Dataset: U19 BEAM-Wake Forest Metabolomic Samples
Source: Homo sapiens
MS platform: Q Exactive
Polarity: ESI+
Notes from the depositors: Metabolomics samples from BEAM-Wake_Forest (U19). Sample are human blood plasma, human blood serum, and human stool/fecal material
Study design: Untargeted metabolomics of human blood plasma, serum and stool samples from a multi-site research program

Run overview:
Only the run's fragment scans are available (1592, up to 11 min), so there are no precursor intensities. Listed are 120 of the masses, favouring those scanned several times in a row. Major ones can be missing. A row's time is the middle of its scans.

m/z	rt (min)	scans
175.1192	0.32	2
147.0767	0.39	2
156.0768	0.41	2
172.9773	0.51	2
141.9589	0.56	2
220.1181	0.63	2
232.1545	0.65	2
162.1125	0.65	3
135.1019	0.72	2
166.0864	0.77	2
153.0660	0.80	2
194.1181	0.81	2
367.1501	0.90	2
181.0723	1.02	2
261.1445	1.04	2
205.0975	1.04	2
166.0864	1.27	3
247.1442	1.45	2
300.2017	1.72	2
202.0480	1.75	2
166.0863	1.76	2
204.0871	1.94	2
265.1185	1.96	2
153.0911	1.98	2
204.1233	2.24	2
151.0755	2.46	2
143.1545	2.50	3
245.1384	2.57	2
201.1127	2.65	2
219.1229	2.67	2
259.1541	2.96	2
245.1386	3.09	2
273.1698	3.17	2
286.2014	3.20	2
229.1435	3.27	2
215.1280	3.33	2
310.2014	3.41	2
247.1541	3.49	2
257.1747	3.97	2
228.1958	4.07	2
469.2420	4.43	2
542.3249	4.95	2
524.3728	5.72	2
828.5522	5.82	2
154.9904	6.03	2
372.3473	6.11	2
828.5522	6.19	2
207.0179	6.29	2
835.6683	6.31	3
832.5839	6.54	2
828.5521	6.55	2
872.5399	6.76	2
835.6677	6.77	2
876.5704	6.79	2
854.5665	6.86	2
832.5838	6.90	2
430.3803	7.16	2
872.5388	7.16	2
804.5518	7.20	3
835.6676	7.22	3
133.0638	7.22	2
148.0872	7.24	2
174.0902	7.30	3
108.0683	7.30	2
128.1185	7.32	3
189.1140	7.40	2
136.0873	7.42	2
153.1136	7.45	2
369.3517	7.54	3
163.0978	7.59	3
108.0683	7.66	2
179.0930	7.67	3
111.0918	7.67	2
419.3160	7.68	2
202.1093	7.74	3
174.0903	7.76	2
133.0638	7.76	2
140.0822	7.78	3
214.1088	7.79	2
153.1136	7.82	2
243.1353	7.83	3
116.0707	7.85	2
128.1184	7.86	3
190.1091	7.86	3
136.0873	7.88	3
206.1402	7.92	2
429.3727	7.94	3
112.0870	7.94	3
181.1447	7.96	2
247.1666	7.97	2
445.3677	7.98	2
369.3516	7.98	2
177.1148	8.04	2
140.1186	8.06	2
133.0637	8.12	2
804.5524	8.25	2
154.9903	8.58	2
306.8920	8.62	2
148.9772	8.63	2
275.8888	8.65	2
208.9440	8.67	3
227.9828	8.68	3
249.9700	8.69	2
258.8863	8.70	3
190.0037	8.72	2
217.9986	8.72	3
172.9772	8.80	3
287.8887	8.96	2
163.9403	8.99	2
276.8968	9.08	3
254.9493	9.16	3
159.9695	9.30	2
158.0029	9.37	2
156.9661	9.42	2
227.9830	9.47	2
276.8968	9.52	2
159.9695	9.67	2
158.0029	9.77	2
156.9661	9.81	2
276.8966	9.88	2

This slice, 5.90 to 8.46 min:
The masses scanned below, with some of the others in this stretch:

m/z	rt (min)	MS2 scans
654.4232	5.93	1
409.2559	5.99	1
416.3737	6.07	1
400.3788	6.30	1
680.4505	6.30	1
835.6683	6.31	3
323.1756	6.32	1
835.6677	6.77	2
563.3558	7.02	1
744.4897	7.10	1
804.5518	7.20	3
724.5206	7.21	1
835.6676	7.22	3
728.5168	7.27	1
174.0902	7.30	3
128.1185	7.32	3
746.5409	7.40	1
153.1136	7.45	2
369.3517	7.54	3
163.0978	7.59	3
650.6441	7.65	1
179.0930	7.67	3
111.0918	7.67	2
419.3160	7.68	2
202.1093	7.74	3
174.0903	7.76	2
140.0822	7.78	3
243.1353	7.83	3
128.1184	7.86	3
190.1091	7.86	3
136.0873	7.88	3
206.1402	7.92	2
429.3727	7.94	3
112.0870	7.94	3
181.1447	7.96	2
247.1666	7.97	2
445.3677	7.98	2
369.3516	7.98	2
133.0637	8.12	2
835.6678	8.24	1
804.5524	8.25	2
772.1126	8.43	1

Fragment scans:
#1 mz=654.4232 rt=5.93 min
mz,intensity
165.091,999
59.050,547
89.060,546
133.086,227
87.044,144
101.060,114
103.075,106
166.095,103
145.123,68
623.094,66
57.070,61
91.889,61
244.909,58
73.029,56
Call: Likely formula C35H56O10 ([M+NH4]+, ion C35H60NO10+). Likely class: Prenol lipids.
Peak assignments: 57.070 C4H9+; 59.050 C3H7O+; 73.029 C3H5O2+; 87.044 C4H7O2+; 101.060 C5H9O2+; 103.075 C5H11O2+; 145.123 C8H17O2+; 165.091 C10H13O2+

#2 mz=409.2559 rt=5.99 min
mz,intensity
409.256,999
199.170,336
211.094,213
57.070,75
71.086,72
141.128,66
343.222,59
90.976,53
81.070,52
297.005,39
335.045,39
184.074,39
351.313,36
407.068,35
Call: Likely formula C21H38O6 ([M+Na]+, ion C21H38NaO6+). Likely class: Fatty Acyls. Another ion of the same compound would help confirm this.
Peak assignments: 57.070 C4H9+; 71.086 C5H11+; 81.070 C6H9+; 141.128 C9H17O+; 199.170 C12H23O2+; 211.094 C9H16NaO4+; 409.256 precursor

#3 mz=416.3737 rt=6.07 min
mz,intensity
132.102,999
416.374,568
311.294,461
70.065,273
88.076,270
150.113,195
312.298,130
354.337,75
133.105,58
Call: Likely formula C24H49NO4 ([M+H]+, ion C24H50NO4+). Likely class: Fatty Acyls.
Peak assignments: 70.065 C4H8N+; 88.076 C4H10NO+; 132.102 C6H14NO2+; 150.113 C6H16NO3+; 311.294 C20H39O2+; 354.337 C22H44NO2+ loss of C2H6O2; 416.374 precursor
Structure candidates for C24H49NO4 [M+H]+, most likely first: 21% CCCCCCCCCCCCCCCCCC(=O)OCCN(CCO)CCO; 79% none of these

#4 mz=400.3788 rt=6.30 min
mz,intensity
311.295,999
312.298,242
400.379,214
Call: Ion formula C24H50NO3+; adduct and structure open.
Peak assignments: 311.295 C20H39O2+ loss of C4H11NO; 400.379 precursor
Structure candidates for C24H50NO3 [M]+, most likely first: 42% 2-hydroxyethyl-dimethyl-(2-octadecanoyloxyethyl)azanium, CCCCCCCCCCCCCCCCCC(=O)OCC[N+](C)(C)CCO; 58% none of these

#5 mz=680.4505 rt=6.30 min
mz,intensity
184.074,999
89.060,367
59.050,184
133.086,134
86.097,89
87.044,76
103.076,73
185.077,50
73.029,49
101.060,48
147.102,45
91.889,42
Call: Lipid PC 26:1;O2 (C34H67NO10P, [M]+); chains and positions are not fixed.
Peak assignments: 59.050 C3H7O+; 73.029 C3H5O2+; 86.097 C5H12N+; 87.044 C4H7O2+; 101.060 C5H9O2+; 103.076 C5H11O2+; 147.102 C7H15O3+; 184.074 C5H15NO4P+

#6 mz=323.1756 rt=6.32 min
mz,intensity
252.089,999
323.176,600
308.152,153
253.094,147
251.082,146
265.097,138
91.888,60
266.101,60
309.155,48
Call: [M+H]+ of C20H22N2O2; a weak lead is 1-(methylamino)-4-(pentylamino)anthracene-9,10-dione, CCCCCNc1ccc(NC)c2c1C(=O)c1ccccc1C2=O or something close to it. Likely class: Anthracenes.
Peak assignments: 251.082 C15H11N2O2+ loss of C5H12; 252.089 C15H12N2O2+•; 265.097 C16H13N2O2+ loss of C4H10; 308.152 C19H20N2O2+•; 323.176 precursor
Structure candidates for C20H22N2O2 [M+H]+, most likely first: 13% 1-(methylamino)-4-(pentylamino)anthracene-9,10-dione, CCCCCNc1ccc(NC)c2c1C(=O)c1ccccc1C2=O; 87% none of these

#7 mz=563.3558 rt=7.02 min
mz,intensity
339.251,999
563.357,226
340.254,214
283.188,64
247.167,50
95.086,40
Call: Likely formula C30H52O8 ([M+Na]+, ion C30H52NaO8+). Another ion of the same compound would help confirm this.
Peak assignments: 95.086 C7H11+; 247.167 C14H24NaO2+; 283.188 C14H28NaO4+; 339.251 C18H36NaO4+; 563.357 precursor

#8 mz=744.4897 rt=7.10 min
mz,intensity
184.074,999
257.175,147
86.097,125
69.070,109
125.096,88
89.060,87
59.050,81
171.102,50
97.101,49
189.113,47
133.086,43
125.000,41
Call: By mass alone: 171.102 C9H15O3+, 125.096 C8H13O+, 89.060 C4H9O2+, 86.097 C5H12N+, 69.070 C5H9+, 59.050 C3H7O+. No confident formula. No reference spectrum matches.

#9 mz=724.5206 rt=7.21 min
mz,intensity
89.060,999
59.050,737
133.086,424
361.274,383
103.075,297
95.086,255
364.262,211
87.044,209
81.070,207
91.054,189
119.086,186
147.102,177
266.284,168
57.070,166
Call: Tentative formulas, best first: C37H74NO12+, score 0.64. If C37H74NO12+: peaks explained: 361.274 C23H37O3+, 266.284 C18H36N+, 147.102 C7H15O3+, 133.086 C6H13O3+, 119.086 C9H11+, 103.075 C5H11O2+, 95.086 C7H11+, 91.054 C7H7+, 89.060 C4H9O2+, 87.044 C4H7O2+, 81.070 C6H9+, 59.050 C3H7O+, 57.070 C4H9+. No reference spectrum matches.

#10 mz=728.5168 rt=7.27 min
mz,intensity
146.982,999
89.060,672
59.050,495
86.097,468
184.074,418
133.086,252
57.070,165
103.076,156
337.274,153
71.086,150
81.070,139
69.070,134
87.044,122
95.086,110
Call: By mass alone: 133.086 C6H13O3+, 103.076 C5H11O2+, 95.086 C7H11+, 89.060 C4H9O2+, 87.044 C4H7O2+, 86.097 C5H12N+, 81.070 C6H9+, 71.086 C5H11+, 69.070 C5H9+, 59.050 C3H7O+, 57.070 C4H9+. Often a marker: 133.086 (polyethylene glycol unit), 89.060 (polyethylene glycol unit); isomers are possible. No confident formula. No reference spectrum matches.

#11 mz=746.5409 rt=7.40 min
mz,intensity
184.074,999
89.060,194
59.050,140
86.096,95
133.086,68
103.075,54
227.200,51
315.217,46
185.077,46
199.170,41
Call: By mass alone: 133.086 C6H13O3+, 103.075 C5H11O2+, 89.060 C4H9O2+, 86.096 C5H12N+, 59.050 C3H7O+. Often a marker: 89.060 (polyethylene glycol unit); isomers are possible. No confident formula. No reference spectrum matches.

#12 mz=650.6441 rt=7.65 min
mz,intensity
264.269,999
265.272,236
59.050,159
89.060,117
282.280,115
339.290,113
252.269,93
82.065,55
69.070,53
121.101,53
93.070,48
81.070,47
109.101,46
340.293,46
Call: The fragments point to ceramide: Cer 18:1;O2/24:0, C42H83NO3, [M+H]+. Double-bond positions are not determined.
Peak assignments: 59.050 C3H7O+; 69.070 C5H9+; 81.070 C6H9+; 82.065 C5H8N+; 93.070 C7H9+; 109.101 C8H13+; 121.101 C9H13+; 252.269 C17H34N+; 264.269 C18H34N+; 282.280 C18H36NO+; 339.290 C21H39O3+

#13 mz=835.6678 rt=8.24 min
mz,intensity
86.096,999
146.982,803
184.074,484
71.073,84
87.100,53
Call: Tentative composition C47H93N2NaO6P+.
Peak assignments: 86.096 C5H12N+; 146.982 C2H5NaO4P+

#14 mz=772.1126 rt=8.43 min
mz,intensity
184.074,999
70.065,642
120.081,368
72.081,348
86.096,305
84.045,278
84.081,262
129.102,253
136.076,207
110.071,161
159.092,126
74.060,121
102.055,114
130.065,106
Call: By mass alone: 159.092 C10H11N2+, 136.076 C8H10NO+, 130.065 C9H8N+, 129.102 C6H13N2O+, 120.081 C8H10N+, 110.071 C5H8N3+, 102.055 C4H8NO2+, 86.096 C5H12N+, 84.081 C5H10N+, 84.045 C4H6NO+, 74.060 C3H8NO+, 72.081 C4H10N+, 70.065 C4H8N+. Often a marker: 136.076 (tyrosine immonium), 120.081 (phenylalanine immonium), 110.071 (histidine immonium); isomers are possible. No confident formula. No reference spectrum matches.

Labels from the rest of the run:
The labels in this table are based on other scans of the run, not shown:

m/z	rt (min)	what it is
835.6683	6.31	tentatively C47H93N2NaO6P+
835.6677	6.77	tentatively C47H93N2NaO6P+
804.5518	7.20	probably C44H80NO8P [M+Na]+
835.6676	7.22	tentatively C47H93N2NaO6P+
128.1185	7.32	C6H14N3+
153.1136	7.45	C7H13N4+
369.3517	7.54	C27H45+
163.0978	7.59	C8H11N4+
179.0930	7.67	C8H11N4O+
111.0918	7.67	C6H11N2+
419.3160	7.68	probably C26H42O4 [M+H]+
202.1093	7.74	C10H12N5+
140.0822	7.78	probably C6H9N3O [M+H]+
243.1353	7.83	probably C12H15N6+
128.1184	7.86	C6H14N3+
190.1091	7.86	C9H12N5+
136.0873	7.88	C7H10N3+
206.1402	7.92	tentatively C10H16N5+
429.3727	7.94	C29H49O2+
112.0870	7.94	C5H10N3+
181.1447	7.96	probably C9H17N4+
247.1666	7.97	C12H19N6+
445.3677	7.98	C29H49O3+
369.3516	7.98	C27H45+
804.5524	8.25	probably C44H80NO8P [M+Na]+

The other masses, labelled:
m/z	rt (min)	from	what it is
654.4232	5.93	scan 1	probably C35H56O10 [M+NH4]+
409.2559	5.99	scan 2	probably C21H38O6 [M+Na]+
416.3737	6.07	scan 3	probably C24H49NO4 [M+H]+
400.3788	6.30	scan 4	C24H50NO3+
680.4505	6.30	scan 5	PC 26:1;O2, C34H67NO10P [M]+
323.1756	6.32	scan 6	tentatively 1-(methylamino)-4-(pentylamino)anthracene-9,10-dione or an isomer, C20H22N2O2 [M+H]+
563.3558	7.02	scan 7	probably C30H52O8 [M+Na]+
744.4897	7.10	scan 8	unknown
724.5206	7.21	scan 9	unknown
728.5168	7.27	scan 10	unknown
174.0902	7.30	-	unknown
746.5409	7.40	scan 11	unknown
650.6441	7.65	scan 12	Cer 18:1;O2/24:0, C42H83NO3 [M+H]+
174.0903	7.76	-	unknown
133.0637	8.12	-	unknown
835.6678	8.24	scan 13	tentatively C47H93N2NaO6P+
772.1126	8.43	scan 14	unknown